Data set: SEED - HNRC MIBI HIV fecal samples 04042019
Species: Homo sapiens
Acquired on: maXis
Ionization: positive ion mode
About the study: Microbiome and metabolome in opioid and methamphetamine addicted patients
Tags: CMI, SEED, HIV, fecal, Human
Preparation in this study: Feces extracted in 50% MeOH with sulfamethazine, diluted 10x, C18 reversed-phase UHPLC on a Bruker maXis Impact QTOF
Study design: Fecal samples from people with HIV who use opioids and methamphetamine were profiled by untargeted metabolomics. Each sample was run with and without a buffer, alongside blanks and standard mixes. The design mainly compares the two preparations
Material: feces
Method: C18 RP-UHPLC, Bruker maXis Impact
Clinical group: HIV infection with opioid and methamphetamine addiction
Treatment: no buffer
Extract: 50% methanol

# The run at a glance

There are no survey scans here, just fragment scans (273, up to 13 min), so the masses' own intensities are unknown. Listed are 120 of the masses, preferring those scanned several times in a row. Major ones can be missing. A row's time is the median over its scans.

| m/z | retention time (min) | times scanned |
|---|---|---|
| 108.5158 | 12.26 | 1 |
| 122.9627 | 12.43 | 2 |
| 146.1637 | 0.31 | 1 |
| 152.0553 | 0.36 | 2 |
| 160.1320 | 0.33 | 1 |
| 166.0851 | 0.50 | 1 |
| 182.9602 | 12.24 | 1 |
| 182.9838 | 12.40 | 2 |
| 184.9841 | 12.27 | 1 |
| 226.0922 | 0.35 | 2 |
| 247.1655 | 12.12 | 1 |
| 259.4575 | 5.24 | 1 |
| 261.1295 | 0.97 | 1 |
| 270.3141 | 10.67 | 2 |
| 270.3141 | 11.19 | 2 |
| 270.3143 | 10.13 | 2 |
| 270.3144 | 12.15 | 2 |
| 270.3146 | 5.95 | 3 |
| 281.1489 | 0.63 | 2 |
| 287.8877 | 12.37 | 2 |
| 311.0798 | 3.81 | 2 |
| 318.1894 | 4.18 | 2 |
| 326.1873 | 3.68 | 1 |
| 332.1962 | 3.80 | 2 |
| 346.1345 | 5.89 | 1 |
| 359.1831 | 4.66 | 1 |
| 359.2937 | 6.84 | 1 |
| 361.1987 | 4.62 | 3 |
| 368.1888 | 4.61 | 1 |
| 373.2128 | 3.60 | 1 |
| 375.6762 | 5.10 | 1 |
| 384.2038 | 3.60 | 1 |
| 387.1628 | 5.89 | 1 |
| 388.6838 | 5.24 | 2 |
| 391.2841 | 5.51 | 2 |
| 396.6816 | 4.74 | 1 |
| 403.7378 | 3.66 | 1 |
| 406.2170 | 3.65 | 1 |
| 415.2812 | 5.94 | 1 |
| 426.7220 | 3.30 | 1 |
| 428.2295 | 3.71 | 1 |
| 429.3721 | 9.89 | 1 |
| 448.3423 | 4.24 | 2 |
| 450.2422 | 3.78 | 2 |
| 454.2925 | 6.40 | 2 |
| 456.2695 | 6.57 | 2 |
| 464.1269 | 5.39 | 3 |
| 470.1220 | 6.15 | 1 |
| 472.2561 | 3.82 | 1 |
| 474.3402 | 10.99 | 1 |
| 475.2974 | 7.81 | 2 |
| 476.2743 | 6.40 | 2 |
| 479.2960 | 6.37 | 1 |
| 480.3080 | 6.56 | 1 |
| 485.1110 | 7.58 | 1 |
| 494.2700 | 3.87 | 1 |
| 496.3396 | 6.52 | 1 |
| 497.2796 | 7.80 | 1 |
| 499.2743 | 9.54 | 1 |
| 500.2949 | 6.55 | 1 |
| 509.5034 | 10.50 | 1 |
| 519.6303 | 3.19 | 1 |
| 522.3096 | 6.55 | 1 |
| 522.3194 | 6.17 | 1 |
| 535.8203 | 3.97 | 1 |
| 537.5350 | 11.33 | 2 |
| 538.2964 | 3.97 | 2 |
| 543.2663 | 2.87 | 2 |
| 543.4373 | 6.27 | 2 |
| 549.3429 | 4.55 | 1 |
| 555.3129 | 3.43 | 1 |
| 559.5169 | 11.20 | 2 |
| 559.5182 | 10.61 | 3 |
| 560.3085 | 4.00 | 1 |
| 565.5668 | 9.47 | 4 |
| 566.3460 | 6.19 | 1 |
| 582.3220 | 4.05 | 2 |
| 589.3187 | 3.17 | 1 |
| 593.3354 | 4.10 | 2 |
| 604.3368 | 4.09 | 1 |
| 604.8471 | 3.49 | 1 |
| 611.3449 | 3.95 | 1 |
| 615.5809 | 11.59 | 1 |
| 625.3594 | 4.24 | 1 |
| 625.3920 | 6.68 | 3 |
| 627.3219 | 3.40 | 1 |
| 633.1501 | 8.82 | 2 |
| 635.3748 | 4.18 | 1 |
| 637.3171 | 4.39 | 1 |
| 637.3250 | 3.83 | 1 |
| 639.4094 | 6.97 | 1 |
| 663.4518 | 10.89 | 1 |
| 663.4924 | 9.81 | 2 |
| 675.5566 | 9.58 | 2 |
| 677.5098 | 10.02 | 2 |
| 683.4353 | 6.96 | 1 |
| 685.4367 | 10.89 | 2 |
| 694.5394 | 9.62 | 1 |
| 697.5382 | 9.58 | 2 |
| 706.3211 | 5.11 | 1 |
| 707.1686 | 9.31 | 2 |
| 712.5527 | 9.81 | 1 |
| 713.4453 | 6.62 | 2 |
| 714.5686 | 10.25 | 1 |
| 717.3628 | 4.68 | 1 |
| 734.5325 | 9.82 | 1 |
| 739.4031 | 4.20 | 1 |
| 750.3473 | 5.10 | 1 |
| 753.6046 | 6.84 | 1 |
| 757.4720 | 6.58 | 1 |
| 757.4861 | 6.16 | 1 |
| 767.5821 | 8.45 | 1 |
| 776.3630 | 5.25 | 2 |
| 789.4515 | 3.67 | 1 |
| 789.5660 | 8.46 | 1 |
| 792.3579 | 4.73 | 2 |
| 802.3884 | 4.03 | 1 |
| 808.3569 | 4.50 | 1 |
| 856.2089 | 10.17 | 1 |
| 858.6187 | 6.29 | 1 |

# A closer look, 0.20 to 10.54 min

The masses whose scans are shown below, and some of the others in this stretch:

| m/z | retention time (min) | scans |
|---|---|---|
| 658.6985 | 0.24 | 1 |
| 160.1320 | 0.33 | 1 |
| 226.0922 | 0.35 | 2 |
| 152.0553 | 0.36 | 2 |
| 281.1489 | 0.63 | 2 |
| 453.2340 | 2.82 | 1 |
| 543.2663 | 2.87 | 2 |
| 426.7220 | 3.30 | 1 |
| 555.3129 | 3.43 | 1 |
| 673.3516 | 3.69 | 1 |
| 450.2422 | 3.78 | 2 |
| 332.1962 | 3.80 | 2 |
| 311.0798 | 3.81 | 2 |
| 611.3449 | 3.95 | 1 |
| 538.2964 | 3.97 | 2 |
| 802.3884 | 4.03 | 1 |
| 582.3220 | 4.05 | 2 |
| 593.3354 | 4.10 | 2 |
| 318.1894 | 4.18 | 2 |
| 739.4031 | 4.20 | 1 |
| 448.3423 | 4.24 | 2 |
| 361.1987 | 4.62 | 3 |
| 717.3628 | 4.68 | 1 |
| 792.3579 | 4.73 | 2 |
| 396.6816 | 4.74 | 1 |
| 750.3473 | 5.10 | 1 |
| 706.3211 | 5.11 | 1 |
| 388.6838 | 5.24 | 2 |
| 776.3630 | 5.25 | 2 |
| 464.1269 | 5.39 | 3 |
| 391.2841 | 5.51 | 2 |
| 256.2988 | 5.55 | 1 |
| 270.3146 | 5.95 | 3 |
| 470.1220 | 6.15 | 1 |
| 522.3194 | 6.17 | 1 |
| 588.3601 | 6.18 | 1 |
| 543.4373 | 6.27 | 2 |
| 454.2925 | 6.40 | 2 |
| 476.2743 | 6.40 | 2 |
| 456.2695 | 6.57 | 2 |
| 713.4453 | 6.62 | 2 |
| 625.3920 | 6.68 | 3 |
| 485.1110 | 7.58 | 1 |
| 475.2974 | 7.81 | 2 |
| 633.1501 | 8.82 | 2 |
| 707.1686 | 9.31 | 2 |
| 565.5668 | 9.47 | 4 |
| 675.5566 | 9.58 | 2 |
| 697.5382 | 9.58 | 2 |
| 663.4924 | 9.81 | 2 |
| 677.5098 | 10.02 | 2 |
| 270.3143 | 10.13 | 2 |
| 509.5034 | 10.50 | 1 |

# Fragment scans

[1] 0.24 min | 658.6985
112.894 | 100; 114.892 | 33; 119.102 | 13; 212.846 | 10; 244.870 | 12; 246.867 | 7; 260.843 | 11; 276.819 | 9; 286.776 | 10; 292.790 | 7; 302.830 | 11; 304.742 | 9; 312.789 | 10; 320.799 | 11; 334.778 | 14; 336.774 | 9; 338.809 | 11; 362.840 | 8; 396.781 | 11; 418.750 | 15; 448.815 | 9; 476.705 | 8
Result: Reads as inorganic or metal-containing ion.

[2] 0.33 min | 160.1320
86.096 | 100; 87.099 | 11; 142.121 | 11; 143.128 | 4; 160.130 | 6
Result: Ion formula C8H18NO2+; adduct and structure open.
Annotated peaks:
  86.096 C5H12N+ (C3H6O2 lost)
  142.121 C8H16NO+ (H2O lost)
  160.130 C8H18NO2+ (precursor)

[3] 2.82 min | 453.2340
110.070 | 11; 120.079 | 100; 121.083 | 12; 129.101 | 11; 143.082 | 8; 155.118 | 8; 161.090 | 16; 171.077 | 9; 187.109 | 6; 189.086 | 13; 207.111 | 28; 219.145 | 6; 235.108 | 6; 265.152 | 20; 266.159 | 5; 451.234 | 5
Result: C21H33N4O7+; most likely C21H32N4O7 as [M+H]+. No structure assigned. Likely class: Polypeptides.
Possible structures for C21H32N4O7 [M+H]+ (probability):
  CC(C)C(NC(=O)C(Cc1ccccc1)NC(=O)C(CO)NC(=O)C(N)C(C)O)C(=O)O (in silico) (0.21)
  none of these (0.79)
Annotated peaks:
  110.070 C5H8N3+
  120.079 C8H10N+
  129.101 C6H13N2O+
  161.090 C6H13N2O3+
  189.086 C7H13N2O4+
  207.111 C11H15N2O2+
  265.152 C14H21N2O3+
  266.159 C11H24NO6+

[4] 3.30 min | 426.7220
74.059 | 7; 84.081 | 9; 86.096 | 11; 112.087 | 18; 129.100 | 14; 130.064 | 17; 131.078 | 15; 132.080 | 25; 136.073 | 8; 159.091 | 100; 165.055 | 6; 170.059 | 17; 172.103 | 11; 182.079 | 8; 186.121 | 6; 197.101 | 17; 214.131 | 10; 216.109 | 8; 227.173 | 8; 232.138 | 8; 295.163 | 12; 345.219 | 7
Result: Small ions: 132.080 C9H10N+, 130.064 C9H8N+, 86.096 C5H12N+, 74.059 C3H8NO+. Commonly read as 130.064 (indole methylene), though other structures fit.

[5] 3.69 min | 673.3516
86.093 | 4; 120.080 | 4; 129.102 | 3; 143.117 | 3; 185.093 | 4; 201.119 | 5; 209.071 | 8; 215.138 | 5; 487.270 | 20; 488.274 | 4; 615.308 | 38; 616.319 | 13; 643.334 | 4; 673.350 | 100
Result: Small ions: 143.117 C7H15N2O+, 129.102 C6H13N2O+, 120.080 C8H10N+.

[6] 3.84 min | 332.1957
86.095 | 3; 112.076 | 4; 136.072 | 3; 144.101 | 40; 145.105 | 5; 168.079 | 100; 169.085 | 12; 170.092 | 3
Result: Tentative formulas, best first: C18H26N3O3+, score 0.83. The first would be C18H25N3O3 as [M+H]+. Under C18H26N3O3+: peaks explained: 168.079 C12H10N+, 144.101 C7H14NO2+, 112.076 C6H10NO+.

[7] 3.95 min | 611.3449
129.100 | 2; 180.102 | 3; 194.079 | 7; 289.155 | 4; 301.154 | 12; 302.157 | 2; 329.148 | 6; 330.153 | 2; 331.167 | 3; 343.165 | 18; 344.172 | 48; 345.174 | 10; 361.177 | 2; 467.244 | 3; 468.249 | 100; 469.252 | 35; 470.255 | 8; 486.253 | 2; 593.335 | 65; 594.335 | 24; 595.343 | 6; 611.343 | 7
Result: C33H47N4O7+; most likely C33H46N4O7 as [M+H]+. No structure assigned. Likely class: Tetrapyrroles and derivatives.
Possible structures for C33H46N4O7 [M+H]+ (probability):
  CCC1C(C=C2NC(Cc3[nH]c(CC4NC(=O)C(C(C)O)=C4C)c(C)c3CCC(=O)O)=C(CCC(=O)O)C2C)NC(=O)C1C (0.06)
  CC=C1C(O)NC(Cc2[nH]c(C=c3[nH]c(=C(O)C4NC(=O)C(C)C4CC)c(C)c3CCC(=O)O)c(CCC(=O)O)c2C)C1C (0.06)
  none of these (0.88)
Annotated peaks:
  194.079 C10H12NO3+
  301.154 C17H21N2O3+
  329.148 C18H21N2O4+
  343.165 C24H23O2+
  344.172 C22H22N3O+
  468.249 C31H34NO3+
  594.335 C33H46N4O6+•
  611.343 C33H47N4O7+ (precursor)

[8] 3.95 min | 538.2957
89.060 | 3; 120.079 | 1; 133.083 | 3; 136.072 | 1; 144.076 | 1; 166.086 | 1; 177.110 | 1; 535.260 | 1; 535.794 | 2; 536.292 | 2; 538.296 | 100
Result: Small ions: 166.086 C9H12NO2+, 120.079 C8H10N+, 89.060 C4H9O2+. Commonly read as 120.079 (phenylalanine immonium), 89.060 (polyethylene glycol unit), though other structures fit.

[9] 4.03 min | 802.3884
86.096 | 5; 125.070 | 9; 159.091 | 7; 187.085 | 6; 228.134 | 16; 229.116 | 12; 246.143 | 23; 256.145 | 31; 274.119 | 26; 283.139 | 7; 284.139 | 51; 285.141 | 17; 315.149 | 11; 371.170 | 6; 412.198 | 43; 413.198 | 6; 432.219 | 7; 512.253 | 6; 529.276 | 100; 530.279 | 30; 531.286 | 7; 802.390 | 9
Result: C40H52N9O9+; most likely C40H51N9O9 as [M+H]+. No structure assigned. Likely class: Carboxylic acids and derivatives.
Possible structures for C40H51N9O9 [M+H]+ (probability):
  CC(C)C(NC(=O)C(CCC(N)=O)NC(=O)C(Cc1c[nH]c2ccccc12)NC(=O)C1CCCN1C(=O)C(Cc1c[nH]c2ccccc12)NC(=O)C(N)CO)C(=O)O (in silico) (0.18)
  none of these (0.82)
Annotated peaks:
  86.096 C5H12N+
  125.070 C6H9N2O+
  159.091 C10H11N2+
  187.085 C11H11N2O+
  229.116 C10H17N2O4+
  802.390 C40H52N9O9+ (precursor)

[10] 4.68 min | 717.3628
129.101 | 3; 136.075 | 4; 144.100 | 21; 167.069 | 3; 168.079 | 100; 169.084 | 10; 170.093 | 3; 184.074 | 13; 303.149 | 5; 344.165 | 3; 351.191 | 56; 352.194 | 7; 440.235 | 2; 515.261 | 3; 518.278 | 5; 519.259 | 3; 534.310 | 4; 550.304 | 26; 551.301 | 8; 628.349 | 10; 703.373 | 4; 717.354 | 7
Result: Tentative formulas, best first: C30H57N2O17+, score 0.17.

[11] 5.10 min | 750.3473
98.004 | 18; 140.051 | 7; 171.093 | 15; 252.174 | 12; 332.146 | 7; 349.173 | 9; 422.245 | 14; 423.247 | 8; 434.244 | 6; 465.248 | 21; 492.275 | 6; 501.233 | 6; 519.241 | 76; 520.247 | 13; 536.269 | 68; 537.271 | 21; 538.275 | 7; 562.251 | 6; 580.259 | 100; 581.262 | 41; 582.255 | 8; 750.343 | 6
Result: C38H52N7O5S2+; most likely C38H51N7O5S2 as [M+H]+. No structure assigned. Likely class: Carboxylic acids and derivatives.
Possible structures for C38H51N7O5S2 [M+H]+ (probability):
  CC(C)c1nc(CN(C)C(=O)NC(CCNCCO)C(=O)NC(CCC(Cc2ccccc2)NC(=O)OCc2cncs2)Cc2ccccc2)cs1 (0.47)
  none of these (0.53)
Annotated peaks:
  98.004 C4H4NS+
  140.051 C7H10NS+
  171.093 C8H15N2S+
  252.174 C18H22N+
  750.343 C38H52N7O5S2+ (precursor)

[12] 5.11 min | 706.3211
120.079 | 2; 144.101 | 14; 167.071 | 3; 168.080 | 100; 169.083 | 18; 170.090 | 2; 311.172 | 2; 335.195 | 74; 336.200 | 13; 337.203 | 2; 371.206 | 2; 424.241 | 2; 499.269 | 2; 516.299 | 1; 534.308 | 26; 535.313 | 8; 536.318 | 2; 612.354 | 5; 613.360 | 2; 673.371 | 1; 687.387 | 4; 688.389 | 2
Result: C36H48N7O4S2+; most likely C36H47N7O4S2 as [M+H]+. No structure assigned. This scan alone may not settle the call.
Possible structures for C36H47N7O4S2 [M+H]+ (probability):
  CC(C)c1nc(CN(C)C(=O)NC(CCN)C(=O)NC(CCC(Cc2ccccc2)NC(=O)OCc2cncs2)Cc2ccccc2)cs1 (0.41)
  none of these (0.59)
Annotated peaks:
  144.101 C7H14NO2+

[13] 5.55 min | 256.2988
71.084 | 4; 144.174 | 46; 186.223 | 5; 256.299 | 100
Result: Ion formula C17H38N+; adduct and structure open. Likely class: Organonitrogen compounds.
Annotated peaks:
  71.084 C5H11+
  144.174 C9H22N+
  256.299 C17H38N+ (precursor)

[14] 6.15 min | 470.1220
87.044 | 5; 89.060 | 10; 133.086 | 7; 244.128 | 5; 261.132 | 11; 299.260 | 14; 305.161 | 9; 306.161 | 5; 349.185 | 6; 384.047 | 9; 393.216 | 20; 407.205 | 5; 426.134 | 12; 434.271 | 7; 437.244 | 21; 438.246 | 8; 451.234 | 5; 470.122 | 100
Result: Small ions: 133.086 C6H13O3+, 89.060 C4H9O2+, 87.044 C4H7O2+. Commonly read as 133.086 (polyethylene glycol unit), 89.060 (polyethylene glycol unit), though other structures fit.

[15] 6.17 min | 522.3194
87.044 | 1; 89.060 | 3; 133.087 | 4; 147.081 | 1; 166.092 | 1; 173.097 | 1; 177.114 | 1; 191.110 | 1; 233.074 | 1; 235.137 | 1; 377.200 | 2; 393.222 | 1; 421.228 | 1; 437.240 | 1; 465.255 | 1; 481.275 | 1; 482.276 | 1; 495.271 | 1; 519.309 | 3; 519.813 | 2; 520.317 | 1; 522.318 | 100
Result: Small ions: 87.044 C4H7O2+.

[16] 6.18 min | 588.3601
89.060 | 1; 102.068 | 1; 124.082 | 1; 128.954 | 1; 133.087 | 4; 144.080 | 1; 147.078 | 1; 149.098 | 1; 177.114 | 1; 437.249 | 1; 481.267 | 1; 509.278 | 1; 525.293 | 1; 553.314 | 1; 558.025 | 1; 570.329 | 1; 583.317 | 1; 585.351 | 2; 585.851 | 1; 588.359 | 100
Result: Small ions: 144.080 C10H10N+, 89.060 C4H9O2+. Commonly read as 89.060 (polyethylene glycol unit), though other structures fit.

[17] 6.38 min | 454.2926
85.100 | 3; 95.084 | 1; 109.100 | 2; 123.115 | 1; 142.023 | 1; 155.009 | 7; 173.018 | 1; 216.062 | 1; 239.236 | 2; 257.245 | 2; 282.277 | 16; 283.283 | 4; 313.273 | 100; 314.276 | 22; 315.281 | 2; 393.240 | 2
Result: [M+H]+ of LPE 16:0, C21H44NO7P (rule-based lipid annotation).
Annotated peaks:
  155.009 C3H8O5P+
  282.277 C18H36NO+
  313.273 C19H37O3+

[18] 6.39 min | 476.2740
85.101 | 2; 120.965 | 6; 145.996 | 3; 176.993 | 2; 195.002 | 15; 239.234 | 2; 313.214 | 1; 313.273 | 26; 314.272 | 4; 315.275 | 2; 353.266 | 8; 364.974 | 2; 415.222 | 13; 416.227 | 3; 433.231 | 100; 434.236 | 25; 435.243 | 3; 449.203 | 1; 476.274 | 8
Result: Comes out with scan 17, and the two masses fit one molecule, C21H44NO7P, as [M+H]+ there and [M+Na]+ here. Lipid LPE 16:0 (C21H44NO7P, [M+Na]+), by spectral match. The spectrum gives chain length, not branching or attachment site.
Annotated peaks:
  85.101 C6H13+
  145.996 C2H6NNaO3P+
  195.002 C3H9NaO6P+
  313.273 C19H37O3+
  433.231 C19H39NaO7P+ (C2H5N lost)
  476.274 C21H44NNaO7P+ (precursor)

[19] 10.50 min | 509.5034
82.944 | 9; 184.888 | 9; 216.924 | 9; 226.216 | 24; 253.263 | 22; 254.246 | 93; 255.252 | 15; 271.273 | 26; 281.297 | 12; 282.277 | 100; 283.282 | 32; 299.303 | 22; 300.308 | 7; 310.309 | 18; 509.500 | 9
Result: C32H65N2O2+; most likely C32H64N2O2 as [M+H]+. No structure assigned.
Possible structures for C32H64N2O2 [M+H]+ (probability):
  N-[2-(tetradecanoylamino)ethyl]hexadecanamide, CCCCCCCCCCCCCCCC(=O)NCCNC(=O)CCCCCCCCCCCCC (0.50)
  none of these (0.50)
Annotated peaks:
  253.263 C16H33N2+
  254.246 C16H32NO+
  271.273 C16H35N2O+
  282.277 C18H36NO+
  299.303 C18H39N2O+
  310.309 C20H40NO+
  509.500 C32H65N2O2+ (precursor)

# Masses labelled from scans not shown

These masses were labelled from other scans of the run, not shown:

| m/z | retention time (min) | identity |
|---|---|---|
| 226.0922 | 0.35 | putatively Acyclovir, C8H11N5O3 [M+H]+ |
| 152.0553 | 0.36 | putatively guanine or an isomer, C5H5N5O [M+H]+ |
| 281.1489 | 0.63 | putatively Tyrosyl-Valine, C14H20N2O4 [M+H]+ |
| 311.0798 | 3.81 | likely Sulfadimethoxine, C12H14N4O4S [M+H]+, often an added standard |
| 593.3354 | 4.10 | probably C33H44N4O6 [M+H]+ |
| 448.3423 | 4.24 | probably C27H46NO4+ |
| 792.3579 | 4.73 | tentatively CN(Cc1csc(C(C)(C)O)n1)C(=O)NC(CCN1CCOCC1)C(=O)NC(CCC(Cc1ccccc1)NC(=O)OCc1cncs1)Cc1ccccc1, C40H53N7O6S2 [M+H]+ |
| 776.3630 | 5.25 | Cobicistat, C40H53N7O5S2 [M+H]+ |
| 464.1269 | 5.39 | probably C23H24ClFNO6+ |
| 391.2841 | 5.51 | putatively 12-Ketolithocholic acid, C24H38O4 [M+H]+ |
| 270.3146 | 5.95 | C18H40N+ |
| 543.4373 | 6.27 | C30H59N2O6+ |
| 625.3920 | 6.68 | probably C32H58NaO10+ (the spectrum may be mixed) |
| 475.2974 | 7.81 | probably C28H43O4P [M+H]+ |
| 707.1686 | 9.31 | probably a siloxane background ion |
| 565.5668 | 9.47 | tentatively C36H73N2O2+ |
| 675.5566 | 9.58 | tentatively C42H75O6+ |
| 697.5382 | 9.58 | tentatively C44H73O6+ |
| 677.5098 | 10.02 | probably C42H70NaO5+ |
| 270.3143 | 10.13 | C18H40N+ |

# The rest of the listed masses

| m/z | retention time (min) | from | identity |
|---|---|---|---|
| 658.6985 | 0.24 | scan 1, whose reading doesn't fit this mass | unlabelled |
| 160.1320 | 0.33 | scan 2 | C8H18NO2+ |
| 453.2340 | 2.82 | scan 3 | probably C21H32N4O7 [M+H]+ |
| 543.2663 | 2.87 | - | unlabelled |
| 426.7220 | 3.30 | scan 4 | unlabelled |
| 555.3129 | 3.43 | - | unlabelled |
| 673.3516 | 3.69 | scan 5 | unlabelled |
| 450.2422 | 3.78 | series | likely an ethoxylated polymer, in a series 44.026 Da apart in neutral mass |
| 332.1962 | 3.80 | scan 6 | unlabelled |
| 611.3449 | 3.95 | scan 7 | probably C33H46N4O7 [M+H]+ |
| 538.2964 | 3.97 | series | likely an ethoxylated polymer, in a series 44.026 Da apart in neutral mass |
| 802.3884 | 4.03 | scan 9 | probably C40H51N9O9 [M+H]+ |
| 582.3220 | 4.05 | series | likely an ethoxylated polymer, in a series 44.026 Da apart in neutral mass |
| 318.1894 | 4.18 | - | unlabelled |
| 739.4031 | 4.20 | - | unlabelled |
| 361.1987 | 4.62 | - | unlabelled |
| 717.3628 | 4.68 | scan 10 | unlabelled |
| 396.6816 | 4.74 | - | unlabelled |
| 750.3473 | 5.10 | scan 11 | probably C38H51N7O5S2 [M+H]+ |
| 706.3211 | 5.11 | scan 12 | probably C36H47N7O4S2 [M+H]+ |
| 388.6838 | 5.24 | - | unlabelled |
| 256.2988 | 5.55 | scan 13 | C17H38N+ |
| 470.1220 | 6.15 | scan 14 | unlabelled |
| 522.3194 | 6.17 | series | likely an ethoxylated polymer, in a series 44.026 Da apart in neutral mass |
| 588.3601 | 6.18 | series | likely an ethoxylated polymer, in a series 44.026 Da apart in neutral mass |
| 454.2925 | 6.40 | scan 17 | LPE 16:0, C21H44NO7P [M+H]+ |
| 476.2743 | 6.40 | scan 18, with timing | probably [M+Na]+ of the molecule that gives 454.2925 (LPE 16:0) |
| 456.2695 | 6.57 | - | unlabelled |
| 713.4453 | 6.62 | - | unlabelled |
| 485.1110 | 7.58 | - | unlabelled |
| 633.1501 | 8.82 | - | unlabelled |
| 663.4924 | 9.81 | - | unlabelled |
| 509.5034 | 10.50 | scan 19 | probably C32H64N2O2 [M+H]+ |

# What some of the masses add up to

- At 6.40 min, 2 masses probably come from one molecule, LPE 16:0 (C21H44NO7P): 454.2925 [M+H]+ and 476.2743 [M+Na]+.